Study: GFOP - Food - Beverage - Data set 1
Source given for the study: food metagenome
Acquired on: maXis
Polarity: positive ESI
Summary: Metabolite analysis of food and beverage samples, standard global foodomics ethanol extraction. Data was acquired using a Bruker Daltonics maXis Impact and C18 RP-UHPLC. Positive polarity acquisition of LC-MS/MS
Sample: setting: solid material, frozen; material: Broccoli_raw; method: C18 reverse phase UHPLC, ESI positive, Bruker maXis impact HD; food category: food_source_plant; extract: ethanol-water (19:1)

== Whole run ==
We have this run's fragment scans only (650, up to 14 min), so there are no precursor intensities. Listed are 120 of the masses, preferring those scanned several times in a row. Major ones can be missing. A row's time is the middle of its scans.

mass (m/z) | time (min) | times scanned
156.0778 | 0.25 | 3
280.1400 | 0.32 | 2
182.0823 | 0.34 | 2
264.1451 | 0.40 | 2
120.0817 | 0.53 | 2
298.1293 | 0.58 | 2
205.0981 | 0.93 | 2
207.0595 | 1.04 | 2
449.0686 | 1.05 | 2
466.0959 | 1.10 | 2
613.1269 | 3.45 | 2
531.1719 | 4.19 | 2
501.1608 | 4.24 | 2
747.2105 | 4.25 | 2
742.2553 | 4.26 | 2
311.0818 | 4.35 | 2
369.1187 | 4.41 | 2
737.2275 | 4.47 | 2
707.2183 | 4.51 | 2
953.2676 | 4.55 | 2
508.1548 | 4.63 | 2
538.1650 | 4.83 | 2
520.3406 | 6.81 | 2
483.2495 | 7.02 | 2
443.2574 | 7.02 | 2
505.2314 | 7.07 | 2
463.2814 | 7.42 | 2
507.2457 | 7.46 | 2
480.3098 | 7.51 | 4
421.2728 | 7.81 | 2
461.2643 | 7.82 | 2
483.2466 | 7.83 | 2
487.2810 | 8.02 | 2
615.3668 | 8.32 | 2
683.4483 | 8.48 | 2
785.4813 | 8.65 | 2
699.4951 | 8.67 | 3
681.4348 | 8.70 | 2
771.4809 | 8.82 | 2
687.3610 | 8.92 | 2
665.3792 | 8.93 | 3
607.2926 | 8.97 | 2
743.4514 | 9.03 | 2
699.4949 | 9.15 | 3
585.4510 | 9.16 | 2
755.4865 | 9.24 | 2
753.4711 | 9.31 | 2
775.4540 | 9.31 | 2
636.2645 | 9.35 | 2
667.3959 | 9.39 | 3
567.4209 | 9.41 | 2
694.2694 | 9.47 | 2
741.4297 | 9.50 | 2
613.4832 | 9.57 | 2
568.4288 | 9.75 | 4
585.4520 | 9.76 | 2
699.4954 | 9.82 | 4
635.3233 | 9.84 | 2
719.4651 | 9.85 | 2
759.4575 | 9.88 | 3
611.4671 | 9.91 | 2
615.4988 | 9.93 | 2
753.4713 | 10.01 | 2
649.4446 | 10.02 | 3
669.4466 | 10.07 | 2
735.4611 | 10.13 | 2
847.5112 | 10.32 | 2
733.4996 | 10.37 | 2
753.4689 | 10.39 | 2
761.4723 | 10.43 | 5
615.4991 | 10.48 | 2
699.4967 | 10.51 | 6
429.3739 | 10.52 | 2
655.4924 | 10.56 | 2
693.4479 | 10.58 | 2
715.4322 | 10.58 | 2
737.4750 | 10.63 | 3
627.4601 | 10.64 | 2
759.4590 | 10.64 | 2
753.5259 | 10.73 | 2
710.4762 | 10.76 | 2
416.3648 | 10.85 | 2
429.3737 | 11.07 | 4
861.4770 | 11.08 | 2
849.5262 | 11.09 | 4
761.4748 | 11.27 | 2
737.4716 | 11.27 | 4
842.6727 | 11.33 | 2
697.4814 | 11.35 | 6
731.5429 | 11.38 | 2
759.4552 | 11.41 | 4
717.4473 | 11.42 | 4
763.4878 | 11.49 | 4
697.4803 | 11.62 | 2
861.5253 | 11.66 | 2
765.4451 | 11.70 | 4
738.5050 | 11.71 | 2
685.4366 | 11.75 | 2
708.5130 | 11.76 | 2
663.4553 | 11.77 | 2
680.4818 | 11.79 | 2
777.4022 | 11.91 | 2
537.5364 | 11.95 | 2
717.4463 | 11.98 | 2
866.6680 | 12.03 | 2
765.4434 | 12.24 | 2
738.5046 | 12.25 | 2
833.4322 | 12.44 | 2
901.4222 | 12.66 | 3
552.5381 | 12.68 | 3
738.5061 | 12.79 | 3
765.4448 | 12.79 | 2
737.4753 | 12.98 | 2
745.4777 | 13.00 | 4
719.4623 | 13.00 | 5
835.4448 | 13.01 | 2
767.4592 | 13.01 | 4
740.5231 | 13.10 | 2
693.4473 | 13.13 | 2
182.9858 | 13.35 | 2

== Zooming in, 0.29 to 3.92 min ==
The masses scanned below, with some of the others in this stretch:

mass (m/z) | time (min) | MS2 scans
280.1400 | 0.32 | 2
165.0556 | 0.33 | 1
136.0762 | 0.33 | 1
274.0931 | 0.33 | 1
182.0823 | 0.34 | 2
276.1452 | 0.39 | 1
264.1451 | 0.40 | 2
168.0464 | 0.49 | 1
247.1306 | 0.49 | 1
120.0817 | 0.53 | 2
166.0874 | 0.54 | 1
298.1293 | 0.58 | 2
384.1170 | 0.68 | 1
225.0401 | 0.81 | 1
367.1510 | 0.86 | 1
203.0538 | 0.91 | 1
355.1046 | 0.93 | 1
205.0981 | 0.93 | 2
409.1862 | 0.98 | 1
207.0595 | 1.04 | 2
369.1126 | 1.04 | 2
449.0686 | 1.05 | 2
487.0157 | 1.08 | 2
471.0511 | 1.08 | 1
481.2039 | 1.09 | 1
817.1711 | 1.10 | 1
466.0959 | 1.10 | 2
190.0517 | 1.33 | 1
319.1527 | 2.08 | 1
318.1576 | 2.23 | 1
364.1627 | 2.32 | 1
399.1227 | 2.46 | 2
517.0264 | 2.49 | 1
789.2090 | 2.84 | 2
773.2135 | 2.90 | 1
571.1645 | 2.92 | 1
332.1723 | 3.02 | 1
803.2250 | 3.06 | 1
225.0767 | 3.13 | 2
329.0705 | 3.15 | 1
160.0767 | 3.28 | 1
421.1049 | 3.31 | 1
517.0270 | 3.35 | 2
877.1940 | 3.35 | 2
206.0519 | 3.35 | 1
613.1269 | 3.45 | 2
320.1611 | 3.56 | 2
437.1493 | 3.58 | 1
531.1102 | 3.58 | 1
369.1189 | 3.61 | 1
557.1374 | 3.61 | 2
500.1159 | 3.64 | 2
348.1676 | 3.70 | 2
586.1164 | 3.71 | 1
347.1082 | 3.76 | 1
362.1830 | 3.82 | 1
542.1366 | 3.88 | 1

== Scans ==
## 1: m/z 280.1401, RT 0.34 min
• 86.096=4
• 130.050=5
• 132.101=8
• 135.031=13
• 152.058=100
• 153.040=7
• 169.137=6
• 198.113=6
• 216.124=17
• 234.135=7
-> The ion is C11H22NO7+. This scan alone may not settle the call. Some main peaks are unassigned, so the spectrum may be mixed.

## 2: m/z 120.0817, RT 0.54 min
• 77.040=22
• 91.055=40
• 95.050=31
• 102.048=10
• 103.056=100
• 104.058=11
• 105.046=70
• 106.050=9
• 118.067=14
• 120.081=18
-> The ion is C8H10N+.
Peak formulas, by exact mass: 120.081 C8H10N+ precursor | 103.056 C8H7+ (NH3 lost) | 91.055 C7H7+ (CH3N lost) | 77.040 C6H5+ (C2H5N lost)

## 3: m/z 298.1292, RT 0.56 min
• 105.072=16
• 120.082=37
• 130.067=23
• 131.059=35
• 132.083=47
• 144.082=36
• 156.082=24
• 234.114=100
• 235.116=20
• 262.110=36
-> C14H20NO6+; most likely C14H19NO6 as [M+H]+. No structure assigned.
Chance of each structure for C14H19NO6 [M+H]+: O=C(O)C(Cc1ccccc1)NCC1(O)OCC(O)C1O, p=0.28 | O=CC(NC(Cc1ccccc1)C(=O)O)C(O)C(O)CO (in silico), p=0.05 | O=C(O)C(Cc1ccccc1)N=CC(O)C(O)C(O)CO (in silico), p=0.03 | other, p=0.64
Peak formulas, by exact mass: 262.110 C14H16NO4+ (2 H2O lost) | 234.114 C13H16NO3+ (CH2O2 + H2O lost) | 156.082 C11H10N+ | 144.082 C10H10N+ | 132.083 C9H10N+ | 130.067 C9H8N+ | 120.082 C8H10N+

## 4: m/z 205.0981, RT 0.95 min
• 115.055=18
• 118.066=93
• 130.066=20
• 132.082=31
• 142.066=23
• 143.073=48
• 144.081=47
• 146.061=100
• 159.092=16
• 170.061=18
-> [M+H]+ of Tryptophan (C11H12N2O2); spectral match. NC(Cc1c[nH]c2ccccc12)C(=O)O.
Peak formulas, by exact mass: 170.061 C11H8NO+ (H2O + NH3 lost) | 159.092 C10H11N2+ tryptophan immonium | 146.061 C9H8NO+ (C2H5NO lost) | 144.081 C10H10N+ (CH3NO2 lost) | 142.066 C10H8N+ (CH5NO2 lost) | 132.082 C9H10N+ (C2H3NO2 lost) | 130.066 C9H8N+ indolylmethyl (quinolinium) | 118.066 C8H8N+ (C3H5NO2 lost) | 115.055 C9H7+ (C2H6N2O2 lost)

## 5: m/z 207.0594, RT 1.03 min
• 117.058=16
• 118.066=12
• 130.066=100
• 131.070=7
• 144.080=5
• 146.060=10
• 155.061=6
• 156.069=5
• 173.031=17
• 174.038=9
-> The ion is C10H11N2OS+.
Peak formulas, by exact mass: 155.061 C10H7N2+ | 146.060 C9H8NO+ (CH3NS lost) | 130.066 C9H8N+ (CH3NOS lost) | 118.066 C8H8N+ (C2H3NOS lost)

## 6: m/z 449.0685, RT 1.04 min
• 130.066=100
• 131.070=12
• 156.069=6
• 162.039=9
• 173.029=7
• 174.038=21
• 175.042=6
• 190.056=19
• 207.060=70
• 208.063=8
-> Level 2: Indolylmethyl glucosinolate | C16H20N2O9S2 | [M+H]+ | O=S(=O)(O)ON=C(Cc1c[nH]c2ccccc12)SC1OC(CO)C(O)C(O)C1O.
Peak formulas, by exact mass: 207.060 C10H11N2OS+ | 190.056 C7H12NO3S+ | 174.038 C10H8NS+ | 130.066 C9H8N+ indolylmethyl (quinolinium)

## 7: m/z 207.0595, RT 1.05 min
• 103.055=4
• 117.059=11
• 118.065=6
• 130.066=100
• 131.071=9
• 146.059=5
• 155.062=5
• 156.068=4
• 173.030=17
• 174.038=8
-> C10H11N2OS+; most likely C10H10N2OS as [M+H]+. No structure assigned.
Chance of each structure for C10H10N2OS [M+H]+: N-hydroxy-2-(1H-indol-3-yl)ethanethioamide, ON=C(S)Cc1c[nH]c2ccccc12, p=0.41 | other, p=0.59
Peak formulas, by exact mass: 155.062 C10H7N2+ | 130.066 C9H8N+ (CH3NOS lost) | 118.065 C8H8N+ (C2H3NOS lost) | 103.055 C8H7+

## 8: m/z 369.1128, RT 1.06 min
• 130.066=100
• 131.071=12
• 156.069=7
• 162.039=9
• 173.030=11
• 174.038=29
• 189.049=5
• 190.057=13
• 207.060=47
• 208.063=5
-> [M+H]+ of C16H20N2O6S, probably 3-Indolylmethyldesulfoglucosinolate, OCC1OC(SC(Cc2c[nH]c3ccccc23)=NO)C(O)C(O)C1O.
Chance of each structure for C16H20N2O6S [M+H]+: 3-Indolylmethyldesulfoglucosinolate, OCC1OC(SC(Cc2c[nH]c3ccccc23)=NO)C(O)C(O)C1O, p=0.77 | other, p=0.23
Peak formulas, by exact mass: 207.060 C10H11N2OS+ | 189.049 C10H9N2S+ | 174.038 C10H8NS+ | 162.039 C9H8NS+ | 130.066 C9H8N+ indolylmethyl (quinolinium)

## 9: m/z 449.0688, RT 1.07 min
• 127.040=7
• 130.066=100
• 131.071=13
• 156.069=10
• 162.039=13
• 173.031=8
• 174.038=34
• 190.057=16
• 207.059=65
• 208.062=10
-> [M+H]+, C16H20N2O9S2, O=S(=O)(O)ON=C(Cc1c[nH]c2ccccc12)SC1OC(CO)C(O)C(O)C1O, Indolylmethyl glucosinolate [level 2].
Peak formulas, by exact mass: 207.059 C10H11N2OS+ | 174.038 C10H8NS+ | 162.039 C9H8NS+ | 130.066 C9H8N+ indolylmethyl (quinolinium) | 127.040 C6H7O3+

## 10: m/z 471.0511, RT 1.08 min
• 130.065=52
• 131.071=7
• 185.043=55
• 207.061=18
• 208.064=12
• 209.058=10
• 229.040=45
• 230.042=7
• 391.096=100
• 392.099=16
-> Comes out with scan 6, and together they fit one molecule, C16H20N2O9S2, as [M+H]+ there and [M+Na]+ here. [M+Na]+ of C16H20N2O9S2. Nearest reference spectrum Indolylmethyl glucosinolate, O=S(=O)(O)ON=C(Cc1c[nH]c2ccccc12)SC1OC(CO)C(O)C(O)C1O; the fit is partial, so an isomer is as likely.
Peak formulas, by exact mass: 391.096 C16H20N2NaO6S+ (SO3 lost) | 130.065 C9H8N+

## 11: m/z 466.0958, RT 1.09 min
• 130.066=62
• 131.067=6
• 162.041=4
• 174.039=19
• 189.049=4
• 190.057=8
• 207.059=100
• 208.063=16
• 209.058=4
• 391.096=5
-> Appears at about the same time as scan 6, and together they fit one molecule, C16H20N2O9S2, as [M+H]+ there and [M+NH4]+ here. The ion is then C16H24N3O9S2+.
Peak formulas, by exact mass: 207.059 C10H11N2OS+ | 130.066 C9H8N+

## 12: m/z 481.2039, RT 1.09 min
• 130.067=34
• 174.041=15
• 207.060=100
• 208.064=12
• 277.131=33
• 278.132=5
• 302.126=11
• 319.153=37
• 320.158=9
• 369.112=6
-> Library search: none. No formula scored well. Mass differences fit C6H10O5 to 319.153. Low-mass fragments fit 130.067 C9H8N+.

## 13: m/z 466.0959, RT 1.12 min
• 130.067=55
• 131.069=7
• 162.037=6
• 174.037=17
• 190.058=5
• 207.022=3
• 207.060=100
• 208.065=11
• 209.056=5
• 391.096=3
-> Comes out with scan 6, and together they fit one molecule, C16H20N2O9S2, as [M+H]+ there and [M+NH4]+ here. That would make the ion C16H24N3O9S2+.
Peak formulas, by exact mass: 209.056 C9H9N2O4+ | 207.060 C10H11N2OS+ | 162.037 C9H8NS+ | 130.067 C9H8N+

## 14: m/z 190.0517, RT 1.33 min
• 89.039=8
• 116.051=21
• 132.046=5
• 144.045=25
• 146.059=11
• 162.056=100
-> [M+H]+ of C10H7NO3, probably Kynurenic acid, O=C(O)c1cc(=O)c2ccccc2[nH]1.
Chance of each structure for C10H7NO3 [M+H]+: Kynurenic acid, O=C(O)c1cc(=O)c2ccccc2[nH]1, p=0.78 | 8-hydroxy-2-quinolinecarboxylic acid, O=C(O)c1ccc2cccc(O)c2n1, p=0.05 | other, p=0.17
Peak formulas, by exact mass: 162.056 C9H8NO2+ (CO lost) | 144.045 C9H6NO+ (CH2O2 lost) | 132.046 C8H6NO+ (C2H2O2 lost) | 116.051 C8H6N+ (C2H2O3 lost) | 89.039 C7H5+

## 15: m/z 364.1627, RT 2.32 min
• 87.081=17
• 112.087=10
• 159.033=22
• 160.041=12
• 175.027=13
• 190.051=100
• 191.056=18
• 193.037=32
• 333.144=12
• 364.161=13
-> Ion formula probably C16H22N5O5+.
Peak formulas, by exact mass: 364.161 C16H22N5O5+ precursor | 193.037 C7H5N4O3+ | 190.051 C10H8NO3+ | 160.041 C9H6NO2+ | 112.087 C5H10N3+ | 87.081 C5H11O+

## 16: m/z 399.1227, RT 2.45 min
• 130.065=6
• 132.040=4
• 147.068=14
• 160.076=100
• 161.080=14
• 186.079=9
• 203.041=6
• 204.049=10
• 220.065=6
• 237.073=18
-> C17H23N2O7S+; most likely C17H22N2O7S as [M+H]+. No structure assigned.
Chance of each structure for C17H22N2O7S [M+H]+: COc1cccc2[nH]cc(CC(=NO)SC3OC(CO)C(O)C(O)C3O)c12, p=0.49 | other, p=0.51
Peak formulas, by exact mass: 220.065 C8H14NO4S+ | 186.079 C8H12NO4+ | 160.076 C10H10NO+ | 130.065 C9H8N+

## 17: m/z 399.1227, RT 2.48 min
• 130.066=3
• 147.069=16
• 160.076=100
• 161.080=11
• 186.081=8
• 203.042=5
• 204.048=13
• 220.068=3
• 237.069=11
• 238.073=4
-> C17H23N2O7S+; most likely C17H22N2O7S as [M+H]+. No structure assigned.
Chance of each structure for C17H22N2O7S [M+H]+: COc1cccc2[nH]cc(CC(=NO)SC3OC(CO)C(O)C(O)C3O)c12, p=0.49 | other, p=0.51
Peak formulas, by exact mass: 204.048 C11H10NOS+ | 160.076 C10H10NO+

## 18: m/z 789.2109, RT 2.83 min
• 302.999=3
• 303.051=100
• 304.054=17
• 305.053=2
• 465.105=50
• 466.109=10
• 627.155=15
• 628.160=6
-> The ion is C33H41O22+.
Peak formulas, by exact mass: 627.155 C27H31O17+ | 465.105 C21H21O12+ | 303.051 C15H11O7+

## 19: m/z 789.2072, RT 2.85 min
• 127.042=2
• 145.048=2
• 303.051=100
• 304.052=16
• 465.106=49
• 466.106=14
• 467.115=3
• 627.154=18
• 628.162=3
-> The ion is C33H41O22+.
Peak formulas, by exact mass: 627.154 C27H31O17+ | 465.106 C21H21O12+ | 303.051 C15H11O7+

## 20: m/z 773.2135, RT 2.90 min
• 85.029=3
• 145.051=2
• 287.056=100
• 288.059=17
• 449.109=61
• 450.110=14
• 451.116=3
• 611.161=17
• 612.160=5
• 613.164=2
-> The ion is C33H41O21+.
Peak formulas, by exact mass: 611.161 C27H31O16+ | 449.109 C21H21O11+ | 287.056 C15H11O6+

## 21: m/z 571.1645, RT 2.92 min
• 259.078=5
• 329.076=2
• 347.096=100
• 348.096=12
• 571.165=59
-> C23H32NaO15+; most likely C23H32O15 as [M+Na]+. No structure assigned.
Chance of each structure for C23H32O15 [M+Na]+: COc1cc(C=CC(=O)OC2OC(COC3OC(CO)C(O)C(O)C3O)C(O)C(O)C2O)cc(OC)c1O (in silico), p=0.13 | COc1cc(OC2OC(COC3OC(CO)C(O)C(O)C3O)C(O)C(O)C2O)c2c(c1C)OC(OC)C2=O, p=0.06 | COc1cc(C=CC(=O)O)cc(OC)c1OC1OC(COC2OC(CO)C(O)C(O)C2O)C(O)C(O)C1O (in silico), p=0.04 | other, p=0.77

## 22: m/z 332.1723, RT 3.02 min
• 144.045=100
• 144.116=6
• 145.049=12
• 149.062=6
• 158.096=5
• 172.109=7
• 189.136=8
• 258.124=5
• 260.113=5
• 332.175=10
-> C16H22N5O3+; most likely C16H21N5O3 as [M+H]+. No structure assigned.
Chance of each structure for C16H21N5O3 [M+H]+: CN(CCCC(NC(=O)c1c[nH]c2ccccc12)C(=O)O)C(=N)N (in silico), p=0.07 | CN=C(N)NCCCC(NC(=O)c1c[nH]c2ccccc12)C(=O)O (in silico), p=0.03 | other, p=0.90
Peak formulas, by exact mass: 332.175 C16H22N5O3+ precursor | 260.113 C12H14N5O2+ (C4H8O lost) | 258.124 C14H16N3O2+ (C2H6N2O lost) | 189.136 C7H17N4O2+ | 172.109 C7H14N3O2+ | 158.096 C11H12N+ | 149.062 C9H9O2+ | 144.045 C9H6NO+

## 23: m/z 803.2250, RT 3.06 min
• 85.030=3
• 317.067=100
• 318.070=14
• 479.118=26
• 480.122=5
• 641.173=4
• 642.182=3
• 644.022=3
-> C34H43O22+; most likely C34H42O22 as [M+H]+. No structure assigned.
Chance of each structure for C34H42O22 [M+H]+: COc1cc(-c2oc3cc(OC4OC(COC5OC(CO)C(O)C(O)C5O)C(O)C(O)C4O)cc(O)c3c(=O)c2OC2OC(CO)C(O)C(O)C2O)ccc1O, p=0.21 | Brassicoside, COc1cc(-c2oc3cc(OC4OC(CO)C(O)C(O)C4O)cc(O)c3c(=O)c2OC2OC(CO)C(O)C(O)C2OC2OC(CO)C(O)C(O)C2O)ccc1O, p=0.05 | COc1cc(-c2oc3cc(OC4OC(CO)C(O)C(O)C4OC4OC(CO)C(O)C(O)C4O)cc(O)c3c(=O)c2OC2OC(CO)C(O)C(O)C2O)ccc1O (in silico), p=0.05 | Isorhamnetin 3-gentiobioside-7-glucoside, COc1cc(-c2oc3cc(OC4OC(CO)C(O)C(O)C4O)cc(O)c3c(=O)c2OC2OC(COC3OC(CO)C(O)C(O)C3O)C(O)C(O)C2O)ccc1O, p=0.04 | other, p=0.65
Peak formulas, by exact mass: 479.118 C22H23O12+ | 317.067 C16H13O7+

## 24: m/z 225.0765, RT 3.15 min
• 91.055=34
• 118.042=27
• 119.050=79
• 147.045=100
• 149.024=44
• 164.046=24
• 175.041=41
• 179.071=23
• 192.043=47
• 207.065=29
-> C11H12O5, [M+H]+: Sinapic acid or an isomer (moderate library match). COc1cc(C=CC(=O)O)cc(OC)c1O.
Peak formulas, by exact mass: 207.065 C11H11O4+ (H2O lost) | 179.071 C10H11O3+ (CH2O2 lost) | 175.041 C10H7O3+ | 149.024 C8H5O3+ (C3H8O2 lost) | 147.045 C9H7O2+ (C2H6O3 lost) | 119.050 C8H7O+ | 91.055 C7H7+

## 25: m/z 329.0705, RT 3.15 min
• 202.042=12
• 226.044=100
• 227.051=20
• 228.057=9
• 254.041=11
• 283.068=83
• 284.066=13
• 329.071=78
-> [M+H]+ of C15H12N4O3S; best candidate, uncertain: Cabbage identification factor 2, O=C(O)CNC(=O)C1CSc2ncc3c4ccccc4nc-3n21.
Chance of each structure for C15H12N4O3S [M+H]+: Cabbage identification factor 2, O=C(O)CNC(=O)C1CSc2ncc3c4ccccc4nc-3n21, p=0.65 | other, p=0.35
Peak formulas, by exact mass: 329.071 C15H13N4O3S+ precursor | 283.068 C14H11N4OS+ (CH2O2 lost) | 254.041 C13H8N3OS+ (C2H5NO2 lost) | 226.044 C12H8N3S+

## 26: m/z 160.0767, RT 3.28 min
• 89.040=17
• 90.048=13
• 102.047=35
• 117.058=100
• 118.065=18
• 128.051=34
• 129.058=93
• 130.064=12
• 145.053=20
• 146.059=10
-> The ion is C10H10NO+.
Peak formulas, by exact mass: 128.051 C9H6N+ (CH4O lost) | 118.065 C8H8N+ (C2H2O lost) | 89.040 C7H5+ (C3H5NO lost)

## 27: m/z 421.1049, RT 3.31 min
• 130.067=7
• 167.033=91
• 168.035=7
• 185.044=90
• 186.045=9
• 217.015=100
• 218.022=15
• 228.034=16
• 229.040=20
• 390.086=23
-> C17H22N2NaO7S+; most likely C17H22N2O7S as [M+Na]+. No structure assigned.
Chance of each structure for C17H22N2O7S [M+Na]+: COn1cc(CC(=NO)SC2OC(CO)C(O)C(O)C2O)c2ccccc21 (in silico), p=0.20 | other, p=0.80
Peak formulas, by exact mass: 228.034 C9H10NO4S+ | 167.033 C6H8NaO4+ | 130.067 C9H8N+

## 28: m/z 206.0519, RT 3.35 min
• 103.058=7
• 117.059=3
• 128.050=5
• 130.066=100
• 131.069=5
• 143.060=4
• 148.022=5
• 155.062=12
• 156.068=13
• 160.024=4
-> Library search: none. No formula scored well. Low-mass fragments fit 130.066 C9H8N+, 128.050 C9H6N+.

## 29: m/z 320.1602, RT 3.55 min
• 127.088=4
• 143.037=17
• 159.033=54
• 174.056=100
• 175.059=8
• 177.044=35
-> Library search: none. Ranked ion formulas (unconfirmed): C16H22N3O4+ 0.26.

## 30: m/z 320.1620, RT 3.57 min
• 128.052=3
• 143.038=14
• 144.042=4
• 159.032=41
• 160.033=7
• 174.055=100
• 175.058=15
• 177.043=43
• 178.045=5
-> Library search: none. Ranked ion formulas (unconfirmed): C16H22N3O4+ 0.44.

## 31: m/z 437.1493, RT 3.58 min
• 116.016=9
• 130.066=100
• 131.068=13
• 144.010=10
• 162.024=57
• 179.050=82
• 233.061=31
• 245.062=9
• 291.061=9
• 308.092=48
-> Level 2: C19H24N4O6S | [M+H]+ | C(=O)(CCC(NCc1c[nH]c2ccccc12)C(=O)O)NC(CS)C(=O)NCC(=O)O.
Peak formulas, by exact mass: 162.024 C5H8NO3S+ | 130.066 C9H8N+ indolylmethyl (quinolinium) | 116.016 C4H6NOS+

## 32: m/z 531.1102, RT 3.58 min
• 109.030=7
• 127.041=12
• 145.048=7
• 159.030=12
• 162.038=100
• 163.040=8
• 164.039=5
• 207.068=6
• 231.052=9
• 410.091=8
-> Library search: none. Ranked ion formulas (unconfirmed): C18H24N2NaO15+ 0.14.

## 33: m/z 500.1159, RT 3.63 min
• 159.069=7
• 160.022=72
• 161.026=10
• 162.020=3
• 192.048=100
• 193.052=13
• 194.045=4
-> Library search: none. Ranked ion formulas (unconfirmed): C22H23NNaO11+ 0.10.

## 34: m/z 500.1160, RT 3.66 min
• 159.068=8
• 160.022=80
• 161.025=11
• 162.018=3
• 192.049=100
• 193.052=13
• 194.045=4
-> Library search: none. Ranked ion formulas (unconfirmed): C22H23NNaO11+ 0.10.

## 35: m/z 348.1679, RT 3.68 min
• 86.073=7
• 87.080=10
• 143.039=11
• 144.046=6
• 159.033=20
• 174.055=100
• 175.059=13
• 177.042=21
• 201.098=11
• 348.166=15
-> C16H22N5O4+; most likely C16H21N5O4 as [M+H]+. No structure assigned.
Peak formulas, by exact mass: 348.166 C16H22N5O4+ precursor | 201.098 C7H13N4O3+ | 177.042 C7H5N4O2+ | 174.055 C10H8NO2+ | 144.046 C9H6NO+ | 87.080 C5H11O+ | 86.073 C3H8N3+

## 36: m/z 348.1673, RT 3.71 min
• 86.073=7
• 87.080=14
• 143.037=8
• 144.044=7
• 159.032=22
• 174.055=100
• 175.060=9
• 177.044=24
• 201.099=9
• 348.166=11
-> C16H22N5O4+; most likely C16H21N5O4 as [M+H]+. No structure assigned.
Peak formulas, by exact mass: 348.166 C16H22N5O4+ precursor | 201.099 C7H13N4O3+ | 174.055 C10H8NO2+ | 144.044 C9H6NO+ | 87.080 C5H11O+ | 86.073 C3H8N3+

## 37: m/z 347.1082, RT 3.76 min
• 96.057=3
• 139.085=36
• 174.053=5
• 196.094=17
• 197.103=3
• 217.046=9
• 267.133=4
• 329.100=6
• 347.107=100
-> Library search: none. Ranked ion formulas (unconfirmed): C11H20N2NaO9+ 0.76. If right, neutral C11H20N2O9, [M+Na]+. If C11H20N2NaO9+: fragment formulas: 329.100 C11H18N2NaO8+, 197.103 C7H17O6+, 196.094 C8H15NNaO3+, 139.085 C5H12N2NaO+. Mass differences fit H2O to 329.100.

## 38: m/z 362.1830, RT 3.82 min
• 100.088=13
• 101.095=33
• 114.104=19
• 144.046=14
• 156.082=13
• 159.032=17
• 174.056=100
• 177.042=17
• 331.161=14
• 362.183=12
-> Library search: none. No formula scored well. Low-mass fragments fit 156.082 C11H10N+.

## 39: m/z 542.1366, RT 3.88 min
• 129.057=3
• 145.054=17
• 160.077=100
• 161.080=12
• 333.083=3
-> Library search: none. Ranked ion formulas (unconfirmed): C19H28NO17+ 0.14.

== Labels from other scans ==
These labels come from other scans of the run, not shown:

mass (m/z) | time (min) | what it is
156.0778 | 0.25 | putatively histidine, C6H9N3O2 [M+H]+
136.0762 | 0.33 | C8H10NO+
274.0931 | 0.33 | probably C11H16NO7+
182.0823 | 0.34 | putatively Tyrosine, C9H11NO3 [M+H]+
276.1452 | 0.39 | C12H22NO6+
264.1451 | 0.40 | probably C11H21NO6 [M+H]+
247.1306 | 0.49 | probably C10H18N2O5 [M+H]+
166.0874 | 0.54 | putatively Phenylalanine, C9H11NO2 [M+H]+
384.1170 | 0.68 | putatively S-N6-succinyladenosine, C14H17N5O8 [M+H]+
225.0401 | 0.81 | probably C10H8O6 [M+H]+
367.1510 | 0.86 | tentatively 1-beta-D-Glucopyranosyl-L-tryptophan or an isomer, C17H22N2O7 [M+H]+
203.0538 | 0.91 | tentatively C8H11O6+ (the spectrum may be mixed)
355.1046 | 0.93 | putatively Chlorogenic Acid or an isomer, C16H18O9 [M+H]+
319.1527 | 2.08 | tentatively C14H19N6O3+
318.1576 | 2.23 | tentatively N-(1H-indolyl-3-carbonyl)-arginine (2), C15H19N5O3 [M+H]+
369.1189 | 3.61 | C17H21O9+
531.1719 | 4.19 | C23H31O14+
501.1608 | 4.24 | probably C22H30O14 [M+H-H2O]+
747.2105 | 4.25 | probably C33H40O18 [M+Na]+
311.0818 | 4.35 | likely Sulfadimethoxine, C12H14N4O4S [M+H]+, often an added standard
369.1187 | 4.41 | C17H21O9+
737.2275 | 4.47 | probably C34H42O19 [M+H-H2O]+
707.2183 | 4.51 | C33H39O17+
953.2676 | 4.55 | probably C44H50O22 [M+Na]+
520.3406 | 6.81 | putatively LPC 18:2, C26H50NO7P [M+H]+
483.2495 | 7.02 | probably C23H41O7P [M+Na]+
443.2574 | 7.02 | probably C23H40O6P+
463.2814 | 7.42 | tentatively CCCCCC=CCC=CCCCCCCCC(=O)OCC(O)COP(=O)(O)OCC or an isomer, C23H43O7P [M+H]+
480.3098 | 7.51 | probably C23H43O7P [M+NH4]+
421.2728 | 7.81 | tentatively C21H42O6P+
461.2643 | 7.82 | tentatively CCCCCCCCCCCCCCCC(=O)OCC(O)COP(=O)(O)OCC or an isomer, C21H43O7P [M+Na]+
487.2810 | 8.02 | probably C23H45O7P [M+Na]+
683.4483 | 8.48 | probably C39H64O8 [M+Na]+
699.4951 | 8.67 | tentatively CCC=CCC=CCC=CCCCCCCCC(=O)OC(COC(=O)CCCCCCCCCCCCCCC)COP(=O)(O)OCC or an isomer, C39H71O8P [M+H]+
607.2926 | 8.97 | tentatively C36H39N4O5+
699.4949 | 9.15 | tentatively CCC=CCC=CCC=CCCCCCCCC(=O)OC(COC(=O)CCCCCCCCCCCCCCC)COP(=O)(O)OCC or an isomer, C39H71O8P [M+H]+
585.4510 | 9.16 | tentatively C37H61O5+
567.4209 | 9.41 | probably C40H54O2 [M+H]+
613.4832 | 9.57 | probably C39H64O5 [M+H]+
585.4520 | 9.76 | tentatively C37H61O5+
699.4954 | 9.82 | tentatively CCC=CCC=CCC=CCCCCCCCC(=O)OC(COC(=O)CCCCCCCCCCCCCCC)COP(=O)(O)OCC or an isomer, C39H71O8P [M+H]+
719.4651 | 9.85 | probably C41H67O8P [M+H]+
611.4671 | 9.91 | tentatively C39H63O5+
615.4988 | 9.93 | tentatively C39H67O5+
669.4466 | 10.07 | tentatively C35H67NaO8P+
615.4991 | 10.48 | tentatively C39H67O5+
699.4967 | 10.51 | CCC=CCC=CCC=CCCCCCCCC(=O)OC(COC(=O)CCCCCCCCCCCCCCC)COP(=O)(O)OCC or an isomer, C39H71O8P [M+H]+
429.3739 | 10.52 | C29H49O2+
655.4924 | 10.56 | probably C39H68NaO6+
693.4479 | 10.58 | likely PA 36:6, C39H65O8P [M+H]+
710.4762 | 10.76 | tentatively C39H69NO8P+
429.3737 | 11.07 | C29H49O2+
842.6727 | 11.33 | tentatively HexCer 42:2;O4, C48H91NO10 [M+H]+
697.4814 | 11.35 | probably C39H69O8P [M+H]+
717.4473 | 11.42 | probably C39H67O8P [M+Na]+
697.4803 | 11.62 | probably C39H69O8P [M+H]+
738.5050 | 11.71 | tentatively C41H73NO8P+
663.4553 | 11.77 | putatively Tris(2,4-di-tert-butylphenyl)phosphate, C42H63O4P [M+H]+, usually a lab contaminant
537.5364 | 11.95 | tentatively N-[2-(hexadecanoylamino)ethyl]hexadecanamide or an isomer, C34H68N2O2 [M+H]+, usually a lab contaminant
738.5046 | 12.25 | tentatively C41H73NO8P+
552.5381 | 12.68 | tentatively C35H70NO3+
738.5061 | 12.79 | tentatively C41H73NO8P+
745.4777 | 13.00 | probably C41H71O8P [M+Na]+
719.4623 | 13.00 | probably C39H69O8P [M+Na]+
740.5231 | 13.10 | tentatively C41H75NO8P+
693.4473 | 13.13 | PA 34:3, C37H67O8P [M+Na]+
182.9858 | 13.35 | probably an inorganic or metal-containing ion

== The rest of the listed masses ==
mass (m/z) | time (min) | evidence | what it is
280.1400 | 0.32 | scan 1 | probably C11H22NO7+ (the spectrum may be mixed)
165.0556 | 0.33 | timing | probably [M+H-NH3]+ of the molecule that gives 182.0823 (putatively Tyrosine)
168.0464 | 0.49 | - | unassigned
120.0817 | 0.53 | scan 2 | C8H10N+
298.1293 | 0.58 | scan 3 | probably C14H19NO6 [M+H]+
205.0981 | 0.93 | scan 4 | putatively Tryptophan, C11H12N2O2 [M+H]+
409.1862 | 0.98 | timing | probably [2M+H]+ of the molecule that gives 205.0981 (putatively Tryptophan)
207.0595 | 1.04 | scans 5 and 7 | probably C10H10N2OS [M+H]+
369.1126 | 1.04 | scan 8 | likely 3-Indolylmethyldesulfoglucosinolate, C16H20N2O6S [M+H]+
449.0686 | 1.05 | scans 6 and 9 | putatively Indolylmethyl glucosinolate, C16H20N2O9S2 [M+H]+
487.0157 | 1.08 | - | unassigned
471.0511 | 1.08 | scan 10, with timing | probably [M+Na]+ of the molecule that gives 449.0686 (putatively Indolylmethyl glucosinolate)
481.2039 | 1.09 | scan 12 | unassigned
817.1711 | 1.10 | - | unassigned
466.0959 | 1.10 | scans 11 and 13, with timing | probably [M+NH4]+ of the molecule that gives 449.0686 (putatively Indolylmethyl glucosinolate)
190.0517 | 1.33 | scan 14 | likely Kynurenic acid, C10H7NO3 [M+H]+
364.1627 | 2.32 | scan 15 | tentatively C16H22N5O5+
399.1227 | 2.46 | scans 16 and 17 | probably C17H22N2O7S [M+H]+
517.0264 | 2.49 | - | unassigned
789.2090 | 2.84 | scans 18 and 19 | C33H41O22+
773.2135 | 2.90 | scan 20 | C33H41O21+
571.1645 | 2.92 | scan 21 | probably C23H32O15 [M+Na]+
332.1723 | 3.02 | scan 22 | probably C16H21N5O3 [M+H]+
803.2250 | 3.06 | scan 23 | probably C34H42O22 [M+H]+
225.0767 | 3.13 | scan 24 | tentatively Sinapic acid or an isomer, C11H12O5 [M+H]+
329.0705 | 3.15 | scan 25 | tentatively Cabbage identification factor 2, C15H12N4O3S [M+H]+
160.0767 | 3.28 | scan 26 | C10H10NO+
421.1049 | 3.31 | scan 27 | probably C17H22N2O7S [M+Na]+
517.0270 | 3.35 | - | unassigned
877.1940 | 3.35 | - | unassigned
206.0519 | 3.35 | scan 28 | unassigned
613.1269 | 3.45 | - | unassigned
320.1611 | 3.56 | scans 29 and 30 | unassigned
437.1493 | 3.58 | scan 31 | putatively O=C(O)CNC(=O)C(CS)NC(=O)CCC(NCc1c[nH]c2ccccc12)C(=O)O, C19H24N4O6S [M+H]+
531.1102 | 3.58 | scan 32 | unassigned
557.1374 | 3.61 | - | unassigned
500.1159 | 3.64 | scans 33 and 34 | unassigned
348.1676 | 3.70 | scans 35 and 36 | probably C16H21N5O4 [M+H]+
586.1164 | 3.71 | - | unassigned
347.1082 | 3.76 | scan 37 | unassigned
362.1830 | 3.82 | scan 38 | unassigned
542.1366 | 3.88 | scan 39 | unassigned
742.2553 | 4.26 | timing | probably [M+NH4]+ of the molecule that gives 747.2105 (C33H40O18)
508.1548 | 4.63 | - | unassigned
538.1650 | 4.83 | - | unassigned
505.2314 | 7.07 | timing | probably [M+2Na-H]+ of the molecule that gives 483.2495 (C23H41O7P)
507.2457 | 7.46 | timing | probably [M+2Na-H]+ of the molecule that gives 463.2814 (tentatively CCCCCC=CCC=CCCCCCCCC(=O)OCC(O)COP(=O)(O)OCC or an isomer)
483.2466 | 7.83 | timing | probably [M+2Na-H]+ of the molecule that gives 461.2643 (tentatively CCCCCCCCCCCCCCCC(=O)OCC(O)COP(=O)(O)OCC or an isomer)
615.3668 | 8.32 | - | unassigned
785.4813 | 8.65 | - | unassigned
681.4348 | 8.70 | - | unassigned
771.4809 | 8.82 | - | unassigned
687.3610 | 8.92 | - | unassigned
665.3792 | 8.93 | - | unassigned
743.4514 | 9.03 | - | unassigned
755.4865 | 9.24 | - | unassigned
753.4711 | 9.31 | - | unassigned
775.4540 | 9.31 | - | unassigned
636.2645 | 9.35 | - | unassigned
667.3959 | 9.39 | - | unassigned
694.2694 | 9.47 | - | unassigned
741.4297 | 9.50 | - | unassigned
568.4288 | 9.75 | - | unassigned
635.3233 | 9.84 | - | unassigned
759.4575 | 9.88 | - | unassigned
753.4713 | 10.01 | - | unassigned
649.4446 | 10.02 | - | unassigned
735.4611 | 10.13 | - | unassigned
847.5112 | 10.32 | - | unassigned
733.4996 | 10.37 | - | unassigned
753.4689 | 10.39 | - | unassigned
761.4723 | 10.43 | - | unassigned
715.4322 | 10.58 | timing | probably [M+Na]+ of the molecule that gives 693.4479 (likely PA 36:6)
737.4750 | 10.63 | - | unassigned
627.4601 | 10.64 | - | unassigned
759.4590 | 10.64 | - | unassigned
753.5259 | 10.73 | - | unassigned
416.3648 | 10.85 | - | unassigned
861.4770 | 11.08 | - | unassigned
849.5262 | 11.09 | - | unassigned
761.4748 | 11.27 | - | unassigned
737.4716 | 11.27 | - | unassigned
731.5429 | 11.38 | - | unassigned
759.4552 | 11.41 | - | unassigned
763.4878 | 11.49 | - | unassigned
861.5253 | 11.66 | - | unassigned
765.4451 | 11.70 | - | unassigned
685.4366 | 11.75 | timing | probably [M+Na]+ of the molecule that gives 663.4553 (putatively Tris(2,4-di-tert-butylphenyl)phosphate), usually a lab contaminant
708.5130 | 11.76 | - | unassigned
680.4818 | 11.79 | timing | probably [M+NH4]+ of the molecule that gives 663.4553 (putatively Tris(2,4-di-tert-butylphenyl)phosphate), usually a lab contaminant
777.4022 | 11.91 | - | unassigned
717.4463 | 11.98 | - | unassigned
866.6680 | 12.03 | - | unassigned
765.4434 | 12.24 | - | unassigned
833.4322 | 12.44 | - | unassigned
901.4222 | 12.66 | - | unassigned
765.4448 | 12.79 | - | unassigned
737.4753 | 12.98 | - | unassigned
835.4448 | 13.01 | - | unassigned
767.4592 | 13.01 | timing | probably [M+2Na-H]+ of the molecule that gives 745.4777 (C41H71O8P)

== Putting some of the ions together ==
- At 0.34 min, 2 masses probably come from one molecule, putatively Tyrosine (C9H11NO3): 182.0823 [M+H]+ and 165.0556 [M+H-NH3]+.
- At 0.93 min, 2 masses probably come from one molecule, putatively Tryptophan (C11H12N2O2): 205.0981 [M+H]+ and 409.1862 [2M+H]+.
- At 1.05 min, 3 masses probably come from one molecule, putatively Indolylmethyl glucosinolate (C16H20N2O9S2): 449.0686 [M+H]+, 471.0511 [M+Na]+ and 466.0959 [M+NH4]+.
- At 4.25 min, 2 masses probably come from one molecule, C33H40O18: 747.2105 [M+Na]+ and 742.2553 [M+NH4]+.
- At 7.02 min, 2 masses probably come from one molecule, C23H41O7P: 483.2495 [M+Na]+ and 505.2314 [M+2Na-H]+.
- At 7.42 min, 2 masses probably come from one molecule, tentatively CCCCCC=CCC=CCCCCCCCC(=O)OCC(O)COP(=O)(O)OCC or an isomer (C23H43O7P): 463.2814 [M+H]+ and 507.2457 [M+2Na-H]+.
- At 7.82 min, 2 masses probably come from one molecule, tentatively CCCCCCCCCCCCCCCC(=O)OCC(O)COP(=O)(O)OCC or an isomer (C21H43O7P): 461.2643 [M+Na]+ and 483.2466 [M+2Na-H]+.
- At 10.58 min, 2 masses probably come from one molecule, likely PA 36:6 (C39H65O8P): 693.4479 [M+H]+ and 715.4322 [M+Na]+.
- At 11.77 min, 3 masses probably come from one molecule, putatively Tris(2,4-di-tert-butylphenyl)phosphate (C42H63O4P), usually a lab contaminant: 663.4553 [M+H]+, 685.4366 [M+Na]+ and 680.4818 [M+NH4]+.
- At 13.00 min, 2 masses probably come from one molecule, C41H71O8P: 745.4777 [M+Na]+ and 767.4592 [M+2Na-H]+.